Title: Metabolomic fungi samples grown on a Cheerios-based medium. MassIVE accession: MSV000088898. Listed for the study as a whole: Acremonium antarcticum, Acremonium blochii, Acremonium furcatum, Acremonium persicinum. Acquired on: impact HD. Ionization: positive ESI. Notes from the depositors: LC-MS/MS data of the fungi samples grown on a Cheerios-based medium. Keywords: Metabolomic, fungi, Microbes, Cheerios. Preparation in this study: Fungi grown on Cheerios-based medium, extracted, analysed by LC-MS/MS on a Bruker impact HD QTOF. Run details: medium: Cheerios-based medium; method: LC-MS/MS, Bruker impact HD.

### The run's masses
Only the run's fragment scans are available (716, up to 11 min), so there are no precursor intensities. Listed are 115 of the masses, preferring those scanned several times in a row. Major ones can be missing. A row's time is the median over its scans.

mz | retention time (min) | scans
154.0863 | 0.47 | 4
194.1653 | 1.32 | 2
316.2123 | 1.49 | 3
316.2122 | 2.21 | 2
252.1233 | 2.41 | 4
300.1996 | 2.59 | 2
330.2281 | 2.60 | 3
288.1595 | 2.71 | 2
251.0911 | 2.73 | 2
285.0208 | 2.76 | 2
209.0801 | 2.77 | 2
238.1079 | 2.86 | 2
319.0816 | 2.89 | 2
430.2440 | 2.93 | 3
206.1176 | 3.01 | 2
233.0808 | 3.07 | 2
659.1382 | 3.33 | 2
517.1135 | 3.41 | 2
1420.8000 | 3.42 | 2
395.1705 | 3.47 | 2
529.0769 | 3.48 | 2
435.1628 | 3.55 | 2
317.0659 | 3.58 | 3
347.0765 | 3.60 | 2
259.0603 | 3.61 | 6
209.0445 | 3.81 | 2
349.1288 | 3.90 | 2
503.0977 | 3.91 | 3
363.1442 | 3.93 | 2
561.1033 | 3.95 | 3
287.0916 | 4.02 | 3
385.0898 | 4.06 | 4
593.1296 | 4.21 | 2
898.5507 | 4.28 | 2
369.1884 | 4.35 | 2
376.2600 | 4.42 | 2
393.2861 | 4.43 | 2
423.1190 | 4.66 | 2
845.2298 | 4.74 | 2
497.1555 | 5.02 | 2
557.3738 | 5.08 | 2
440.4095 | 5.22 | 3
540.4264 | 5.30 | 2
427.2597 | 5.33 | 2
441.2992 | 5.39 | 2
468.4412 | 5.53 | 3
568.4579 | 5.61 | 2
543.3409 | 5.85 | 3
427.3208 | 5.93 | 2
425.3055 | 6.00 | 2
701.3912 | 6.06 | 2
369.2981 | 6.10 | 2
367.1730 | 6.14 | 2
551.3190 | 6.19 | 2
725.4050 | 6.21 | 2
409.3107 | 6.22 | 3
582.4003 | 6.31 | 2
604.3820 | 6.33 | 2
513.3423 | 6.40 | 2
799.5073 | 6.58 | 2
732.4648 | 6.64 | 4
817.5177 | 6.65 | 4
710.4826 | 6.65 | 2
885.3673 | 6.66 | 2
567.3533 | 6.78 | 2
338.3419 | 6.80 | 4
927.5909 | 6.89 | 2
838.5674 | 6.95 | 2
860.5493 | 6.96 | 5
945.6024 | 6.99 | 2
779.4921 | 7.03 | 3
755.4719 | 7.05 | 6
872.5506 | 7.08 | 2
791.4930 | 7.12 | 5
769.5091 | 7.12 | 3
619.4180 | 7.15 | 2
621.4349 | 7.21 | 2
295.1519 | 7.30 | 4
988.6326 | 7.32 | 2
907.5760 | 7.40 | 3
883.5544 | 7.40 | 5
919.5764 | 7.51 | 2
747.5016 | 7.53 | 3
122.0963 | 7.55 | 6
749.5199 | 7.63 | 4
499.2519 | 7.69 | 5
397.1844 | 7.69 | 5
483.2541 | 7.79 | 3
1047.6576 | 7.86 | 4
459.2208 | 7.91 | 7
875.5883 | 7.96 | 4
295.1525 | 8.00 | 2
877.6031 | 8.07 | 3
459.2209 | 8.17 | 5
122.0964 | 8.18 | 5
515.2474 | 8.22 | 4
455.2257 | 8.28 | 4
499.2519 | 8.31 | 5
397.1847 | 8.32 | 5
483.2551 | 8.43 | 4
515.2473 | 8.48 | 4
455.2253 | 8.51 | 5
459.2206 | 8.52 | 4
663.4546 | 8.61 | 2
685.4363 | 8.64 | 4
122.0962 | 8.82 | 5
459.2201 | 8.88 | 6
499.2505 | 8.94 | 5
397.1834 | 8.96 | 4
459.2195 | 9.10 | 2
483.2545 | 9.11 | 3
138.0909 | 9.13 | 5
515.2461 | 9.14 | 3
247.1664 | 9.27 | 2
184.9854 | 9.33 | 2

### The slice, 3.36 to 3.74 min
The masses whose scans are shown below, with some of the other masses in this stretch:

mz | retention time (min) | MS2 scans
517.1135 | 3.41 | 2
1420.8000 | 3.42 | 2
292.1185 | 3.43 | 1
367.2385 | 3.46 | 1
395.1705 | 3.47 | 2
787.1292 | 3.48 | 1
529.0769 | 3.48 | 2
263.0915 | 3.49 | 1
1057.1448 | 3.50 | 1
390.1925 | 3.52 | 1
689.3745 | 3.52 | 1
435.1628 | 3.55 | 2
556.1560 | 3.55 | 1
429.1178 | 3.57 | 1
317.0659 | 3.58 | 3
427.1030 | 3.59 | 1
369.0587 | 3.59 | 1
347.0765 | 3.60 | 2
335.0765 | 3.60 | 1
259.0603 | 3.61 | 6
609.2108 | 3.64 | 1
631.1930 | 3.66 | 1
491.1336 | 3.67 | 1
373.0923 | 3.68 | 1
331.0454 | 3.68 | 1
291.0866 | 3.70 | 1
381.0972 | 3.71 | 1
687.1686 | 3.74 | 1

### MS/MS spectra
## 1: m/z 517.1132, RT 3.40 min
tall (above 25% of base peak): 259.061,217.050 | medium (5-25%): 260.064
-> Tentative composition C28H21O10+.
Peak formulas, by exact mass:
  259.061 C14H11O5+
  217.050 C12H9O4+

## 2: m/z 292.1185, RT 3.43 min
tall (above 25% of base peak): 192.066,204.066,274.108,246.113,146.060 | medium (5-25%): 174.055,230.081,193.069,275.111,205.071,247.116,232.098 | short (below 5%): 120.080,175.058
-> Ion C15H18NO5+, likely [M+H]+ of C15H17NO5; structure open.
Peak formulas, by exact mass:
  274.108 C15H16NO4+ (H2O lost)
  246.113 C14H16NO3+ (CH2O2 lost)
  230.081 C13H12NO3+ (C2H6O2 lost)
  204.066 C11H10NO3+ (C4H8O2 lost)
  192.066 C10H10NO3+
  174.055 C10H8NO2+
  146.060 C9H8NO+
  120.080 C8H10N+

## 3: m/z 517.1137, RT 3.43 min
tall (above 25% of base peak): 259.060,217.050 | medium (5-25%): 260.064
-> Tentative composition C28H21O10+.
Peak formulas, by exact mass:
  259.060 C14H11O5+
  217.050 C12H9O4+

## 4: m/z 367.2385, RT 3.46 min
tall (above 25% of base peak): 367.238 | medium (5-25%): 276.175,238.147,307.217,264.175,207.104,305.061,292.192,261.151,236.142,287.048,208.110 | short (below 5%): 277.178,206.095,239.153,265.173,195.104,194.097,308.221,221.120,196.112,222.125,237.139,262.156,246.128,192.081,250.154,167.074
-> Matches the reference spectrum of Fumigaclavine C. Formula C23H30N2O2, ion [M+H]+, structure C=CC(C)(C)c1[nH]c2cccc3c2c1CC1C3C(OC(C)=O)C(C)CN1C.
Peak formulas, by exact mass:
  367.238 C23H31N2O2+ (precursor)
  307.217 C21H27N2+ (C2H4O2 lost)
  292.192 C20H24N2+•
  276.175 C20H22N+ (C3H9NO2 lost)
  264.175 C19H22N+
  261.151 C19H19N+•
  238.147 C16H18N2+•
  237.139 C16H17N2+
  236.142 C17H18N+
  221.120 C16H15N+•
  207.104 C15H13N+•
  196.112 C14H14N+
  195.104 C14H13N+•
  194.097 C14H12N+
  192.081 C14H10N+

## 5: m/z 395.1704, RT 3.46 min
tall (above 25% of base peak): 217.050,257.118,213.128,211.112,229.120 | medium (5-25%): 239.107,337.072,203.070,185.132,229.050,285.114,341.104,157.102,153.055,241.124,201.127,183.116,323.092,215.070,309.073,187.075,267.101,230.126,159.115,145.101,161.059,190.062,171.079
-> Ion C20H27O8+, likely [M+H]+ of C20H26O8; structure open.
Peak formulas, by exact mass:
  267.101 C17H15O3+
  257.118 C16H17O3+
  217.050 C12H9O4+
  215.070 C13H11O3+
  213.128 C15H17O+
  211.112 C15H15O+
  203.070 C12H11O3+
  201.127 C14H17O+
  187.075 C12H11O2+
  185.132 C14H17+
  183.116 C14H15+
  161.059 C10H9O2+
  153.055 C8H9O3+
  145.101 C11H13+
Structure candidates for C20H26O8 [M+H]+, most likely first:
  pseudolaric acid B3, COC(=O)C1=CCC23CCC(C(C)(CCC(=O)O)OC2=O)C3(OC(C)=O)CC1, p=0.14
  something else, p=0.86

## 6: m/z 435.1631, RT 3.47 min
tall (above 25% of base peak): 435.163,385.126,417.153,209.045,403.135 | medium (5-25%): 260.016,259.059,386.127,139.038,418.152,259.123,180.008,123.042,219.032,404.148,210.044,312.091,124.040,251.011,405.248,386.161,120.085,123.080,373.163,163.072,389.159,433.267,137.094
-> Ion C20H28NaO9+, likely [M+Na]+ of C20H28O9; structure open. A better scan would help confirm this.
Peak formulas, by exact mass:
  435.163 C20H28NaO9+ (precursor)
  417.153 C20H26NaO8+ (H2O lost)
  403.135 C19H24NaO8+ (CH4O lost)
  373.163 C19H26NaO6+ (CH2O3 lost)
  260.016 C9H8O9+•
  209.045 C10H9O5+
  163.072 C8H12NaO2+
  139.038 C7H7O3+
  137.094 C7H14NaO+
  123.080 C8H11O+

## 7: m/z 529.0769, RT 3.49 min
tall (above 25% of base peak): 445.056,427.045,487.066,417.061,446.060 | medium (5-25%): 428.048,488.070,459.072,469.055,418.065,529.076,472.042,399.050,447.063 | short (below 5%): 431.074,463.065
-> Candidate ion formulas, none certain: C26H18NaO11+, score 0.08. Neutral losses: C2H2O to 487.066.

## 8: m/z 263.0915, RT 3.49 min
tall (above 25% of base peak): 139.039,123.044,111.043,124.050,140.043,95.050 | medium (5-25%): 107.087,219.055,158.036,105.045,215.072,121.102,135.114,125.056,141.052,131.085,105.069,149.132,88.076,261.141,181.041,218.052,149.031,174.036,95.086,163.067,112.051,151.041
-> Composition C14H15O5+; not identified further. A better scan would help confirm this.
Peak formulas, by exact mass:
  158.036 C10H6O2+•
  139.039 C7H7O3+
  131.085 C10H11+
  111.043 C6H7O2+
  105.069 C8H9+
  95.086 C7H11+
  95.050 C6H7O+
Structure candidates for C14H14O5 [M+H]+, most likely first:
  6,8-dimethoxy-3-(2-oxopropyl)isochromen-1-one, COc1cc(OC)c2c(=O)oc(CC(C)=O)cc2c1, p=0.07
  COc1cc(OC)c2oc(=O)c(CC(C)=O)cc2c1, p=0.03
  something else, p=0.90

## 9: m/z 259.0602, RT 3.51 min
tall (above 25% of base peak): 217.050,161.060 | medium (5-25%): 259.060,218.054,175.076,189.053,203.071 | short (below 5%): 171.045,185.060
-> Ion C14H11O5+, likely [M+H]+ of C14H10O5; structure open.
Peak formulas, by exact mass:
  259.060 C14H11O5+ (precursor)
  217.050 C12H9O4+ (C2H2O lost)
  185.060 C12H9O2+ (C2H2O3 lost)
  175.076 C11H11O2+ (C3O3 lost)
  171.045 C11H7O2+ (C3H4O3 lost)
  161.060 C10H9O2+ (C4H2O3 lost)

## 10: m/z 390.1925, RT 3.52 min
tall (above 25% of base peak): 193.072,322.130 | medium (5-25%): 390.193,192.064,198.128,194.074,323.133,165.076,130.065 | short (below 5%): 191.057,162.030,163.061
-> Roquefortine C, C22H23N5O2, [M+H]+, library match (level 2). SMILES N12C(=O)C(=Cc3cnc[nH]3)N=C(O)C1CC1(C(C)(C)C=C)c3ccccc3NC21.
Peak formulas, by exact mass:
  390.193 C22H24N5O2+ (precursor)
  322.130 C17H16N5O2+ (C5H8 lost)
  198.128 C14H16N+
  193.072 C8H9N4O2+
  192.064 C8H8N4O2+•
  191.057 C8H7N4O2+
  165.076 C7H9N4O+
  163.061 C7H7N4O+
  162.030 C7H4N3O2+
  130.065 C9H8N+

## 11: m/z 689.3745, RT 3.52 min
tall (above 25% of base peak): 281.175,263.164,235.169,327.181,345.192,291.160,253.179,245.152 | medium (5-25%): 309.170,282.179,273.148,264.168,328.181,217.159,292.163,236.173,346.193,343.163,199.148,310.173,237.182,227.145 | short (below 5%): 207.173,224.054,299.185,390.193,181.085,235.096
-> Tentative composition C34H57O14+. Another ion of the same compound would help confirm this.
Peak formulas, by exact mass:
  328.181 C24H24O+•
  327.181 C17H27O6+
  309.170 C17H25O5+
  299.185 C16H27O5+
  281.175 C16H25O4+
  273.148 C17H21O3+
  263.164 C16H23O3+
  253.179 C15H25O3+
  235.169 C15H23O2+
  235.096 C13H15O4+
  217.159 C15H21O+
  199.148 C15H19+

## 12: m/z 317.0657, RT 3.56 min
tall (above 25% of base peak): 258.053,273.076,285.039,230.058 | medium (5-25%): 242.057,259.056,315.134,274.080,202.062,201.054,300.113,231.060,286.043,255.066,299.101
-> Composition C16H13O7+; not identified further.
Peak formulas, by exact mass:
  285.039 C15H9O6+ (CH4O lost)
  273.076 C15H13O5+ (CO2 lost)
  258.053 C14H10O5+•
  242.057 C14H10O4+•
  230.058 C13H10O4+•
  201.054 C12H9O3+

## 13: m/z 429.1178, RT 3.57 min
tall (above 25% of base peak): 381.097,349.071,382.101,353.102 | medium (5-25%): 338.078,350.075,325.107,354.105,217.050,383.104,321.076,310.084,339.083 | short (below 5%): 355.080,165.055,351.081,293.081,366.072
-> Tentative composition C22H21O9+.
Peak formulas, by exact mass:
  381.097 C21H17O7+ (CH4O2 lost)
  355.080 C19H15O7+ (C3H6O2 lost)
  353.102 C20H17O6+ (C2H4O3 lost)
  349.071 C20H13O6+
  338.078 C19H14O6+•
  325.107 C19H17O5+
  321.076 C19H13O5+
  293.081 C18H13O4+
  217.050 C12H9O4+
  165.055 C9H9O3+

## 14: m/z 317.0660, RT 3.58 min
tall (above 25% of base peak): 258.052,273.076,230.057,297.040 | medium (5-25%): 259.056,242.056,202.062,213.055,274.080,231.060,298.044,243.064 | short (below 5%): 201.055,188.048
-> Composition C16H13O7+; not identified further.
Peak formulas, by exact mass:
  273.076 C15H13O5+ (CO2 lost)
  258.052 C14H10O5+•
  243.064 C14H11O4+ (C2H2O3 lost)
  242.056 C14H10O4+•
  230.057 C13H10O4+•
  213.055 C13H9O3+
  201.055 C12H9O3+

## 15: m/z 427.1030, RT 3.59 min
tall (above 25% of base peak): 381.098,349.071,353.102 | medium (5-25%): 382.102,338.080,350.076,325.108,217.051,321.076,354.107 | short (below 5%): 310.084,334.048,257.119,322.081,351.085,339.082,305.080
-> Ion C22H19O9+, likely [M+H]+ of C22H18O9; structure open.
Peak formulas, by exact mass:
  381.098 C21H17O7+ (CH2O2 lost)
  353.102 C20H17O6+ (C2H2O3 lost)
  351.085 C20H15O6+ (C2H4O3 lost)
  349.071 C20H13O6+ (C2H6O3 lost)
  321.076 C19H13O5+
  305.080 C19H13O4+

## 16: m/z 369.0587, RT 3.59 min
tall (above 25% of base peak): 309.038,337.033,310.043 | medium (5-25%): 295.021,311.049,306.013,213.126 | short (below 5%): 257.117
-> Ion C17H14NaO8+, likely [M+Na]+ of C17H14O8; structure open.
Peak formulas, by exact mass:
  309.038 C17H9O6+
  295.021 C14H8NaO6+ (C3H6O2 lost)
Structure candidates for C17H14O8 [M+Na]+, most likely first:
  COC(=O)c1cc(O)c2c(c1OC(C)=O)C(=O)C1=C(CC(C)O1)C2=O, p=0.09
  COC(=O)C1(c2c(OC)oc3cccc(O)c3c2=O)OC=C(C)C1=O, p=0.07
  Brocaenol B, COC(=O)C12Oc3cccc(O)c3C(=O)C1=C(OC)OC=C(C)C2=O, p=0.05
  something else, p=0.79

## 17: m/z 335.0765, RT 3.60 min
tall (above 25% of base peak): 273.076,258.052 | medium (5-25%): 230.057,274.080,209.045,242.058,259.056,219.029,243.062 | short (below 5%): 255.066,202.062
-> Tentatively COc1cc(O)cc(C(=O)O)c1Oc1cc(C)cc(O)c1C(=O)O or a related isomer (C16H14O8, [M+H]+). Likely class: Benzene and substituted derivatives.
Peak formulas, by exact mass:
  273.076 C15H13O5+ (CH2O3 lost)
  258.052 C14H10O5+•
  255.066 C15H11O4+ (CH4O4 lost)
  230.057 C13H10O4+•
  219.029 C11H7O5+
  209.045 C10H9O5+
Structure candidates for C16H14O8 [M+H]+, most likely first:
  COc1cc(O)cc(C(=O)O)c1Oc1cc(C)cc(O)c1C(=O)O, p=0.24
  Barceloneic acid B, COc1cc(O)c(Oc2cc(C)cc(O)c2C(=O)O)c(C(=O)O)c1, p=0.10
  something else, p=0.66

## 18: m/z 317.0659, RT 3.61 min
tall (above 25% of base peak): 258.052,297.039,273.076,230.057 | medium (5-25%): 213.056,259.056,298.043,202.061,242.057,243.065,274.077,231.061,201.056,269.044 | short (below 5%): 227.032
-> Appears at about the same time as scan 17, and the two masses fit one molecule, C16H14O8, as [M+H]+ there and [M+H-H2O]+ here. The ion is then C16H13O7+.
Peak formulas, by exact mass:
  273.076 C15H13O5+ (CO2 lost)
  269.044 C15H9O5+ (CH4O2 lost)
  258.052 C14H10O5+•
  243.065 C14H11O4+ (C2H2O3 lost)
  230.057 C13H10O4+•

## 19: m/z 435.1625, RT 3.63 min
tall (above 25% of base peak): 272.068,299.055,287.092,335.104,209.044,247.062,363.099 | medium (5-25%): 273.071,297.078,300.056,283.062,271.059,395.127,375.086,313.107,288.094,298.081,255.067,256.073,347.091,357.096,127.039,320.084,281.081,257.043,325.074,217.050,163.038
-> Tentative composition C20H28NaO9+. A better scan would help confirm this.

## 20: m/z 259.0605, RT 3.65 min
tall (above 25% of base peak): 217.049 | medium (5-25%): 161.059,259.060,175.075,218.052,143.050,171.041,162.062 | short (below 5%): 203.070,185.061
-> Tentative composition C14H11O5+. The call may need more than this one scan.
Peak formulas, by exact mass:
  259.060 C14H11O5+ (precursor)
  217.049 C12H9O4+ (C2H2O lost)
  203.070 C12H11O3+ (C2O2 lost)
  175.075 C11H11O2+ (C3O3 lost)
  161.059 C10H9O2+ (C4H2O3 lost)
Structure candidates for C14H10O5 [M+H]+, most likely first:
  Cc1cc2cc(O)cc(O)c2c2oc(O)cc(=O)c12, p=0.15
  something else, p=0.85

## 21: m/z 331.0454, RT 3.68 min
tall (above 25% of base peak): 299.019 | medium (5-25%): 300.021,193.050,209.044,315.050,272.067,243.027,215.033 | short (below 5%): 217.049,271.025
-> Ion C16H11O8+, likely [M+H]+ of C16H10O8; structure open.
Peak formulas, by exact mass:
  217.049 C12H9O4+
  215.033 C12H7O4+

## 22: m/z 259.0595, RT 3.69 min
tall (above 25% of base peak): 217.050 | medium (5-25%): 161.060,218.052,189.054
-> Ion C14H11O5+, likely [M+H]+ of C14H10O5; structure open.
Peak formulas, by exact mass:
  217.050 C12H9O4+ (C2H2O lost)
  189.054 C11H9O3+ (C3H2O2 lost)
  161.060 C10H9O2+ (C4H2O3 lost)

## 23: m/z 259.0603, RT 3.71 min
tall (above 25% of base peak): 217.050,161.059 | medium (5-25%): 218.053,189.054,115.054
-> Tentative composition C14H11O5+. The call may need more than this one scan.
Peak formulas, by exact mass:
  217.050 C12H9O4+ (C2H2O lost)
  189.054 C11H9O3+ (C3H2O2 lost)
  161.059 C10H9O2+ (C4H2O3 lost)
  115.054 C9H7+
Structure candidates for C14H10O5 [M+H]+, most likely first:
  Cc1cc2cc(O)cc(O)c2c2oc(O)cc(=O)c12, p=0.15
  something else, p=0.85

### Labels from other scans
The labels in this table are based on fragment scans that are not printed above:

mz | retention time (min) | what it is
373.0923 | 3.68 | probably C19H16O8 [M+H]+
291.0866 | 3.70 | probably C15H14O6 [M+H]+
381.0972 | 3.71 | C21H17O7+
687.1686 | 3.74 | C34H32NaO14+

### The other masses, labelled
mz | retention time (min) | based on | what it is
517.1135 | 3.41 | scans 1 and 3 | tentatively C28H21O10+
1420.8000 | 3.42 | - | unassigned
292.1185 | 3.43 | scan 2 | probably C15H17NO5 [M+H]+
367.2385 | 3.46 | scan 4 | putatively Fumigaclavine C, C23H30N2O2 [M+H]+
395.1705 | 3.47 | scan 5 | probably C20H26O8 [M+H]+
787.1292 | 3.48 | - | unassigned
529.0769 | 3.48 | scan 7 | unassigned
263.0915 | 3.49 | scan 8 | probably C14H15O5+
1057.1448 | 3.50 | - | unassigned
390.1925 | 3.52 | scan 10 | putatively Roquefortine C, C22H23N5O2 [M+H]+
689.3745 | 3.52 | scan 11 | tentatively C34H57O14+
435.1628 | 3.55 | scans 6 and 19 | probably C20H28O9 [M+Na]+
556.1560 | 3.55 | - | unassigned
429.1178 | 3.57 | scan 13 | tentatively C22H21O9+
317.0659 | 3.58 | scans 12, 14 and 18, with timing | probably [M+H-H2O]+ of the molecule that gives 335.0765 (tentatively COc1cc(O)cc(C(=O)O)c1Oc1cc(C)cc(O)c1C(=O)O or an isomer)
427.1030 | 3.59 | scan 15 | probably C22H18O9 [M+H]+
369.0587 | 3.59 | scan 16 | probably C17H14O8 [M+Na]+
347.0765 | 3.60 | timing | probably [M+H]+ of the molecule that gives 369.0587 (C17H14O8)
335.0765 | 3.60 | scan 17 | tentatively COc1cc(O)cc(C(=O)O)c1Oc1cc(C)cc(O)c1C(=O)O or an isomer, C16H14O8 [M+H]+
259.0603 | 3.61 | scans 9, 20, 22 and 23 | probably C14H10O5 [M+H]+
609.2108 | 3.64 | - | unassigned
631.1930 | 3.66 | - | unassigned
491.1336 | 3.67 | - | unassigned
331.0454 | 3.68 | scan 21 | probably C16H10O8 [M+H]+

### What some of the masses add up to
- At 3.59 min, 2 masses probably come from one molecule, C17H14O8: 369.0587 [M+Na]+ and 347.0765 [M+H]+.
- At 3.60 min, 2 masses probably come from one molecule, tentatively COc1cc(O)cc(C(=O)O)c1Oc1cc(C)cc(O)c1C(=O)O or an isomer (C16H14O8): 335.0765 [M+H]+ and 317.0659 [M+H-H2O]+.